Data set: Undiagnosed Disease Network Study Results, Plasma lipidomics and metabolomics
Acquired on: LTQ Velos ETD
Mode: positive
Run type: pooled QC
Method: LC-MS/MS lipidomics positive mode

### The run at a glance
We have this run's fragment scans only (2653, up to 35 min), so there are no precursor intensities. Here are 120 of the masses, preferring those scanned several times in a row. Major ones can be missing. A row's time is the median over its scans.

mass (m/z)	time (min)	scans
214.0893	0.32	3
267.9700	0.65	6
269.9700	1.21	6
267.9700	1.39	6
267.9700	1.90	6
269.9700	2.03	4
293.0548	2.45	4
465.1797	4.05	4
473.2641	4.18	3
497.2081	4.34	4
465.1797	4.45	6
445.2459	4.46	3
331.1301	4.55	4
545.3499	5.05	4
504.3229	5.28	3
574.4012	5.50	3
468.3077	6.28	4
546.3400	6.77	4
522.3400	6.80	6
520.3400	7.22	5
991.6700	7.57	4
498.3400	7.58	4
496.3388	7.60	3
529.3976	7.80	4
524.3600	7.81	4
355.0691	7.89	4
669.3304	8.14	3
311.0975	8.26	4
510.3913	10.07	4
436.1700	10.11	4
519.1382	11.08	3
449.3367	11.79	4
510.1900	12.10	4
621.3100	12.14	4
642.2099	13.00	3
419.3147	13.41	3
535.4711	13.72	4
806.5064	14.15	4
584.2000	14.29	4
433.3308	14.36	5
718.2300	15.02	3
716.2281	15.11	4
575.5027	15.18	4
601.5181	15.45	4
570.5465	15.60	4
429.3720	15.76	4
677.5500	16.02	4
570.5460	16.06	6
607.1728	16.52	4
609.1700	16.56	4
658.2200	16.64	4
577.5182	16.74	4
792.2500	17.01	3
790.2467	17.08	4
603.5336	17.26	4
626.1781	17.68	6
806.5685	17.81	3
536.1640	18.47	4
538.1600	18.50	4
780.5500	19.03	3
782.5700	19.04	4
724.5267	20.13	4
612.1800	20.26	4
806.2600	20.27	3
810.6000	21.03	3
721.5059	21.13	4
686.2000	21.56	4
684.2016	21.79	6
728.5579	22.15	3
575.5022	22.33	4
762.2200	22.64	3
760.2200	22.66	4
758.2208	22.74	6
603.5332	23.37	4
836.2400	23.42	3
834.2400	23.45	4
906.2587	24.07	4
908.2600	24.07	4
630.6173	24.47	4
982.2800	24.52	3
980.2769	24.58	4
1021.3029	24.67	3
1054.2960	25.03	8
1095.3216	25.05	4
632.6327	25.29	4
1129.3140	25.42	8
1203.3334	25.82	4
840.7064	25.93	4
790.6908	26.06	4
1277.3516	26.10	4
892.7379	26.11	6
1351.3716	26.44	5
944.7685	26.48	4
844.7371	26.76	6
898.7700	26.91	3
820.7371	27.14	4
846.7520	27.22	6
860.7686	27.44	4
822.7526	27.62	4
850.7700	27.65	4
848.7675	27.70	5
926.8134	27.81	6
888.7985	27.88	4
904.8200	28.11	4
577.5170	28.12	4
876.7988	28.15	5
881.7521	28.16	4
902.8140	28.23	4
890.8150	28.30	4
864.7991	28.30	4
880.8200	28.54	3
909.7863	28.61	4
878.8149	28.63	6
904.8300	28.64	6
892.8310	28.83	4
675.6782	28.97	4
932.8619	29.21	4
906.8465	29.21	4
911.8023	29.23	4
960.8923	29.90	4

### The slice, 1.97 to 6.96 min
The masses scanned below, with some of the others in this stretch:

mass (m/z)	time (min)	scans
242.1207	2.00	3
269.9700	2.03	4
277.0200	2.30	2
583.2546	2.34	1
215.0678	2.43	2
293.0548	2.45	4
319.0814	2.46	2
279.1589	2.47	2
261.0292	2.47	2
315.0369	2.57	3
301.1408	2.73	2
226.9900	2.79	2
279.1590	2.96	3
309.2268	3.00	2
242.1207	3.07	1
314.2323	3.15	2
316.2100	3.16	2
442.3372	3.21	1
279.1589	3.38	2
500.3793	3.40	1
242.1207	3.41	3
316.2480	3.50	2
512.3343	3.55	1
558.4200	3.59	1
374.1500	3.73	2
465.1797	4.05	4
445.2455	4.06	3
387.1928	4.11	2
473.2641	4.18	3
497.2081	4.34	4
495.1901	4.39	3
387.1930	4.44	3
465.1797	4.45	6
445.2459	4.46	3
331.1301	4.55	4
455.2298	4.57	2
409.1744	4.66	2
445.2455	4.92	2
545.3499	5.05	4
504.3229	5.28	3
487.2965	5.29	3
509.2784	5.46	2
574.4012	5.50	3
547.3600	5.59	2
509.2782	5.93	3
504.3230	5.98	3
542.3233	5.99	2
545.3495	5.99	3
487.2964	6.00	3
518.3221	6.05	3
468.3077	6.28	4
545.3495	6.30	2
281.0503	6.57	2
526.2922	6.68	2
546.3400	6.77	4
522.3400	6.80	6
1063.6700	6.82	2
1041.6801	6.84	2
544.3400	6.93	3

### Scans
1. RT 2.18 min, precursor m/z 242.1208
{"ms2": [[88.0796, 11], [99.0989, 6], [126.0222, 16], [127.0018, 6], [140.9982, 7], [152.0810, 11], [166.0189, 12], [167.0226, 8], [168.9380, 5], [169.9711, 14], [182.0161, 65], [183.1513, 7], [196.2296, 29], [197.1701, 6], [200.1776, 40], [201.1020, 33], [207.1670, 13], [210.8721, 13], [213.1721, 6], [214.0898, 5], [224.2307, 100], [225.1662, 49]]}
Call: Not annotated.

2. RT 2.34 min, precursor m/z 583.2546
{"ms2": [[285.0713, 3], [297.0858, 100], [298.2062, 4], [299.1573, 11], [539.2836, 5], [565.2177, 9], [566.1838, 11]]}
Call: Ion formula probably C33H35N4O6+. This scan alone may not settle the call. (p = 0.69).
Peaks: 297.0858 = C16H13N2O4+

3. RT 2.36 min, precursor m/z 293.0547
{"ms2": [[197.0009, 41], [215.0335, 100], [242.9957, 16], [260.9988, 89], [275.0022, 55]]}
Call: Reads as inorganic or metal-containing ion. This scan alone may not settle the call. (p = 0.78)

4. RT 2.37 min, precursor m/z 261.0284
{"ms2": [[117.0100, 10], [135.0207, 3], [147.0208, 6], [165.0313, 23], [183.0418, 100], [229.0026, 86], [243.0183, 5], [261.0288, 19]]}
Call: Reads as metal adduct ion. (p = 0.72)

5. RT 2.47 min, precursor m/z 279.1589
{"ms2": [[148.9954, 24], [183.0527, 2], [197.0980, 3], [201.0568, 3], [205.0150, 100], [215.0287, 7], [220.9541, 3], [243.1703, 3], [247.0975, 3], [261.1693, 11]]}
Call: Composition C16H23O4+; not identified further. This scan alone may not settle the call. Some main peaks are unassigned, so the spectrum may be mixed.

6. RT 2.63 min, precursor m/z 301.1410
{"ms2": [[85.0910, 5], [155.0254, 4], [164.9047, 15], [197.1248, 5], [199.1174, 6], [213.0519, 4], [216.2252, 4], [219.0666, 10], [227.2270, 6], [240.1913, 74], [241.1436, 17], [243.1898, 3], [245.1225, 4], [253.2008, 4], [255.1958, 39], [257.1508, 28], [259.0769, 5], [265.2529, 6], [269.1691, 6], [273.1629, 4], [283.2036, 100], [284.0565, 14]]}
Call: Ion formula probably C16H22NaO4+. This scan alone may not settle the call. Some main peaks are unassigned, so the spectrum may be mixed.

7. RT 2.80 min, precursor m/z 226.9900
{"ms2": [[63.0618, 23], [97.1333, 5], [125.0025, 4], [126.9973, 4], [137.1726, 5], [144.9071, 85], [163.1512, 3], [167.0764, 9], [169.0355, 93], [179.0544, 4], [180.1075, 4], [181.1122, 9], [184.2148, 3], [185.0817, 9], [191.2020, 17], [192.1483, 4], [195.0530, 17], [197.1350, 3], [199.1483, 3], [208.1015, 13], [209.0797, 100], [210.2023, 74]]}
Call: Reads as inorganic or metal-containing ion. This scan alone may not settle the call. (p = 0.78)

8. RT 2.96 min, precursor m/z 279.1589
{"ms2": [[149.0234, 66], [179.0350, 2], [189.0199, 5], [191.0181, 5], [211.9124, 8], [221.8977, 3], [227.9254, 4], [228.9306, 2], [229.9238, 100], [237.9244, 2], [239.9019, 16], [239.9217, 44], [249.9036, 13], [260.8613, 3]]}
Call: Ion formula probably C16H23O4+. Some main peaks are unassigned, so the spectrum may be mixed.

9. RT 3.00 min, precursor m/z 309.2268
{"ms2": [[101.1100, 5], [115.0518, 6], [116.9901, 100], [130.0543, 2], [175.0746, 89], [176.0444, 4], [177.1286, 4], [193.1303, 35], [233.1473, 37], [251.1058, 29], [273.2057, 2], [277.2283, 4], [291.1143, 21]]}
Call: Composition C15H33O6+; not identified further. This scan alone may not settle the call. Some main peaks are unassigned, so the spectrum may be mixed.

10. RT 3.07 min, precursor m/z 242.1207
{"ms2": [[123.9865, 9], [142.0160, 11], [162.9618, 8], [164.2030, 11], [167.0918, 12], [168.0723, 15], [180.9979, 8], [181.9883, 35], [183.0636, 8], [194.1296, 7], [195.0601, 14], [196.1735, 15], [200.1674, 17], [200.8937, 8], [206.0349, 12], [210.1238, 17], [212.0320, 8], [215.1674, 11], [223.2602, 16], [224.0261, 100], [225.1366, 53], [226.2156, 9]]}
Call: Ion formula probably C12H20NO2S+. This scan alone may not settle the call. Some main peaks are unassigned, so the spectrum may be mixed.

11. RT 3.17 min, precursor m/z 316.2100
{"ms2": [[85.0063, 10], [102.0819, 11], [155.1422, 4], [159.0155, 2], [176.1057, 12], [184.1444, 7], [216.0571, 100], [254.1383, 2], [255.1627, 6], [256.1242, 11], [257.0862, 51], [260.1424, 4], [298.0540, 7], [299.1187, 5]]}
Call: Ion formula probably C16H30NO5+. This scan alone may not settle the call. Some main peaks are unassigned, so the spectrum may be mixed.

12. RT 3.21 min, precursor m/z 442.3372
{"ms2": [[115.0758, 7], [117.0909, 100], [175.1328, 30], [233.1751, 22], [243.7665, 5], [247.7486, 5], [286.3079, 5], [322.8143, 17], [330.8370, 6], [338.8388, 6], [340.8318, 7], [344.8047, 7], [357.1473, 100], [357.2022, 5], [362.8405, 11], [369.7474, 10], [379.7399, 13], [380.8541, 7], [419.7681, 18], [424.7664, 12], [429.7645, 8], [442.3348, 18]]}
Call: Tentatively PPG (7), CC(O)COC(C)COC(C)COC(C)COC(C)COC(C)COC(C)CO (C21H44O8, [M+NH4]+).

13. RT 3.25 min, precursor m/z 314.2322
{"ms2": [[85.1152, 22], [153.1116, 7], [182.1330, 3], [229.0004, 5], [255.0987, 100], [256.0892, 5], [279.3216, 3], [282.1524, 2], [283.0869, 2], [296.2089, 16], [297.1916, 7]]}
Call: Ion formula probably C17H32NO4+. This scan alone may not settle the call. Some main peaks are unassigned, so the spectrum may be mixed.

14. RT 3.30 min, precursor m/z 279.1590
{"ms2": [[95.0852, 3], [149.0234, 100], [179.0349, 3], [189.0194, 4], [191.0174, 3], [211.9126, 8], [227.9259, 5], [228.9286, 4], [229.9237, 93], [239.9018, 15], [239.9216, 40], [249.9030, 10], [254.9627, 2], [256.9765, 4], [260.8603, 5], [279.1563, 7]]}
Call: Tentatively Dibutyl phthalate, CCCCOC(=O)c1ccccc1C(=O)OCCCC or a related isomer (C16H22O4, [M+H]+).

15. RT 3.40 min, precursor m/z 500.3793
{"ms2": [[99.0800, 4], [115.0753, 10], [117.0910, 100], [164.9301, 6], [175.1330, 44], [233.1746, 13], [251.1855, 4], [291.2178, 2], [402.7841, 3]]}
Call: Likely PPG (8), CC(O)COC(C)COC(C)COC(C)COC(C)COC(C)COC(C)COC(C)CO (C24H50O9, [M+NH4]+). (p = 0.76). Likely class: Organooxygen compounds.
Peaks: 251.1855 = C12H27O5+; 233.1746 = C12H25O4+; 175.1330 = C9H19O3+; 117.0910 = C6H13O2+; 115.0753 = C6H11O2+
Candidates for C24H50O9 [M+NH4]+, with the chance of each: PPG (8), CC(O)COC(C)COC(C)COC(C)COC(C)COC(C)COC(C)COC(C)CO 76%; OCCCOCCCOCCCOCCCOCCCOCCCOCCCOCCCO 5%; CC(O)COC(C)COC(C)COC(C)COCC(C)OCC(C)OCC(C)OCC(C)O 4%; none of these 15%

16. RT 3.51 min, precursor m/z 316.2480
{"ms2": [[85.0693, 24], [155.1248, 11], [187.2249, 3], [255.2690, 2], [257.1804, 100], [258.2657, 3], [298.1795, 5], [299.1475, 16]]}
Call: Ion formula probably C17H34NO4+. This scan alone may not settle the call. Some main peaks are unassigned, so the spectrum may be mixed.

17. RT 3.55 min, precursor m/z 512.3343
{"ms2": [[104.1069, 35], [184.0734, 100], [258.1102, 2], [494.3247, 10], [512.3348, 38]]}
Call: A weak lead: LPC 16:0;O, C24H50NO8P, [M+H]+. (p = 0.99).
Peaks: 512.3348 = C24H51NO8P+ (precursor); 494.3247 = C24H49NO7P+; 184.0734 = C5H15NO4P+; 104.1069 = C5H14NO+

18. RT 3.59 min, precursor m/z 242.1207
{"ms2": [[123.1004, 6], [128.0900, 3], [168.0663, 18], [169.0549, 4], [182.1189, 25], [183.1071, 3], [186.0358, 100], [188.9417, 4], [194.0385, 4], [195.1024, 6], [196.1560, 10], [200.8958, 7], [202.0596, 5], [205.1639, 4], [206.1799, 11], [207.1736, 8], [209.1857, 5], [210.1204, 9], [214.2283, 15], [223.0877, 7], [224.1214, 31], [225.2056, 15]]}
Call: Ion formula probably C12H20NO2S+. This scan alone may not settle the call. Some main peaks are unassigned, so the spectrum may be mixed.

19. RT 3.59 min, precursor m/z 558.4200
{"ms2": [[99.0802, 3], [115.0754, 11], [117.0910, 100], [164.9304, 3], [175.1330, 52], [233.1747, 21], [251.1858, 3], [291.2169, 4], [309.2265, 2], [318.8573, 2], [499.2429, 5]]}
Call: Tentatively PPG (9), CC(O)COC(C)COC(C)COC(C)COC(C)COC(C)COC(C)COC(C)COC(C)CO (C27H56O10, [M+NH4]+). (p = 0.67). Likely class: Organooxygen compounds.
Peaks: 233.1747 = C12H25O4+; 175.1330 = C9H19O3+; 117.0910 = C6H13O2+; 115.0754 = C6H11O2+
Candidates for C27H56O10 [M+NH4]+, with the chance of each: PPG (9), CC(O)COC(C)COC(C)COC(C)COC(C)COC(C)COC(C)COC(C)COC(C)CO 67%; none of these 33%

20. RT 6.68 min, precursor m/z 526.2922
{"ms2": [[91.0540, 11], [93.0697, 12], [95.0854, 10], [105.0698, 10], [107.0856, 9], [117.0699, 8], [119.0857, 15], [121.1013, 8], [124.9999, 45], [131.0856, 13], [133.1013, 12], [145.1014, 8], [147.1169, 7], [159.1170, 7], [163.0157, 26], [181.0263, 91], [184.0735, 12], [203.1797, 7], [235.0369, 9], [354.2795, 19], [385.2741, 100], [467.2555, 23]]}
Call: Composition C27H45NO7P+; not identified further. (p = 1.00). Likely class: Glycerophospholipids.
Peaks: 467.2555 = C25H40O6P+; 385.2741 = C25H37O3+; 354.2795 = C24H36NO+; 235.0369 = C8H12O6P+; 203.1797 = C15H23+; 184.0735 = C5H15NO4P+; 181.0263 = C5H10O5P+; 163.0157 = C5H8O4P+; 159.1170 = C12H15+; 147.1169 = C11H15+; 145.1014 = C11H13+; 133.1013 = C10H13+; 131.0856 = C10H11+; 124.9999 = C2H6O4P+; 121.1013 = C9H13+; 119.0857 = C9H11+; 117.0699 = C9H9+; 107.0856 = C8H11+; 105.0698 = C8H9+; 95.0854 = C7H11+; 93.0697 = C7H9+; 91.0540 = C7H7+

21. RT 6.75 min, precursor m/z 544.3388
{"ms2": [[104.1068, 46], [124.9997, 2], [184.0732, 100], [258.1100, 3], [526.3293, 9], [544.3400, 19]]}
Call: [M+H]+ of LPC 20:4, C28H50NO7P (rule-based lipid annotation).
Peaks: 544.3400 = C28H51NO7P+ (precursor); 526.3293 = C28H49NO6P+; 184.0732 = C5H15NO4P+; 104.1068 = C5H14NO+

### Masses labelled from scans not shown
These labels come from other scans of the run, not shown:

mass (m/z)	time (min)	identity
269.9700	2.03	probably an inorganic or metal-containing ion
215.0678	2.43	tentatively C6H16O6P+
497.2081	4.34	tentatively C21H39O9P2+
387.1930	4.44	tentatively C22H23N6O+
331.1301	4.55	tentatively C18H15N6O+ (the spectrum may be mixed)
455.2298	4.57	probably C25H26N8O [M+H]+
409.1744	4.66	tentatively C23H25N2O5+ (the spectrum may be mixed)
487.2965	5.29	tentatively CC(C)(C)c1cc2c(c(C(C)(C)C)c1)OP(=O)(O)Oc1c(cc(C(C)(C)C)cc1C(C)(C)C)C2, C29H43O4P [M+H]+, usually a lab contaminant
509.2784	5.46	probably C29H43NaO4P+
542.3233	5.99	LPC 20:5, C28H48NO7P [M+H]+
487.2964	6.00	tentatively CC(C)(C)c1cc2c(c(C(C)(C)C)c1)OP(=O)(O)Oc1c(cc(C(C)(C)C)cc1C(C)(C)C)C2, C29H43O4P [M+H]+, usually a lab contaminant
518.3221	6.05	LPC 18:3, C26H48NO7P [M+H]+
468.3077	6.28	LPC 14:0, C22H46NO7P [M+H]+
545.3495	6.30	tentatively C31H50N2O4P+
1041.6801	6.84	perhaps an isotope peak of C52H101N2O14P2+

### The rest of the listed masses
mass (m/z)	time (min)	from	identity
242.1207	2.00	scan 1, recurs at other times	unassigned (perhaps background, or a peak's tail)
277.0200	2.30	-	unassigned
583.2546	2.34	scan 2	tentatively C33H35N4O6+
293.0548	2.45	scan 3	probably an inorganic or metal-containing ion
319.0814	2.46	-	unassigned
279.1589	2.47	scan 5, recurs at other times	probably C16H23O4+ (the spectrum may be mixed) (perhaps background, or a peak's tail)
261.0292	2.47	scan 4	probably a metal adduct ion
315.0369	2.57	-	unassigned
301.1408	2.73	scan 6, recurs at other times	tentatively C16H22NaO4+ (the spectrum may be mixed) (perhaps background, or a peak's tail)
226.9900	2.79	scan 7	probably an inorganic or metal-containing ion
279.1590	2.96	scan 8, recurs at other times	tentatively C16H23O4+ (the spectrum may be mixed) (perhaps background, or a peak's tail)
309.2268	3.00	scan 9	probably C15H33O6+ (the spectrum may be mixed)
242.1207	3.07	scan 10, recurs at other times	tentatively C12H20NO2S+ (the spectrum may be mixed) (perhaps background, or a peak's tail)
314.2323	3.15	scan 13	tentatively C17H32NO4+ (the spectrum may be mixed)
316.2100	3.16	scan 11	tentatively C16H30NO5+ (the spectrum may be mixed)
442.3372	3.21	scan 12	tentatively PPG (7), C21H44O8 [M+NH4]+, usually a lab contaminant
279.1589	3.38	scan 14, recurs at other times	tentatively Dibutyl phthalate or an isomer, C16H22O4 [M+H]+, usually a lab contaminant (perhaps background, or a peak's tail)
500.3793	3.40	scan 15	likely PPG (8), C24H50O9 [M+NH4]+, usually a lab contaminant
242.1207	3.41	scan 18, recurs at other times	tentatively C12H20NO2S+ (the spectrum may be mixed) (perhaps background, or a peak's tail)
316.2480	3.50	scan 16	tentatively C17H34NO4+ (the spectrum may be mixed)
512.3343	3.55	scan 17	tentatively LPC 16:0;O, C24H50NO8P [M+H]+
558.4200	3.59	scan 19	tentatively PPG (9), C27H56O10 [M+NH4]+, usually a lab contaminant
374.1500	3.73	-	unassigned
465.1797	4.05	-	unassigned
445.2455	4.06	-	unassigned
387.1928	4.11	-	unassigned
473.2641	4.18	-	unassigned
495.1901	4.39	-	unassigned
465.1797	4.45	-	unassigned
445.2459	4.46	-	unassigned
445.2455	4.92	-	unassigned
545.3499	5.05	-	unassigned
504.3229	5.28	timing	probably [M+NH4]+ of the molecule that gives 487.2965 (C29H43O4P), usually a lab contaminant
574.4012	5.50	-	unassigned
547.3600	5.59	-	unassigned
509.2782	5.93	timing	probably [M+Na]+ of the molecule that gives 487.2964 (C29H43O4P), usually a lab contaminant
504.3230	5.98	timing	probably [M+NH4]+ of the molecule that gives 487.2964 (C29H43O4P), usually a lab contaminant
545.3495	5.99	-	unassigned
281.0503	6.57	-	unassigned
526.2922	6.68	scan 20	C27H45NO7P+
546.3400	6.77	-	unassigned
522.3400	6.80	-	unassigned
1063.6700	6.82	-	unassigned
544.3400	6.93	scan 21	LPC 20:4, C28H50NO7P [M+H]+

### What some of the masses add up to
- At 5.29 min, 2 masses probably come from one molecule, tentatively CC(C)(C)c1cc2c(c(C(C)(C)C)c1)OP(=O)(O)Oc1c(cc(C(C)(C)C)cc1C(C)(C)C)C2 (C29H43O4P), usually a lab contaminant: 487.2965 [M+H]+ and 504.3229 [M+NH4]+.
- At 6.00 min, 3 masses probably come from one molecule, tentatively CC(C)(C)c1cc2c(c(C(C)(C)C)c1)OP(=O)(O)Oc1c(cc(C(C)(C)C)cc1C(C)(C)C)C2 (C29H43O4P), usually a lab contaminant: 487.2964 [M+H]+, 509.2782 [M+Na]+ and 504.3230 [M+NH4]+.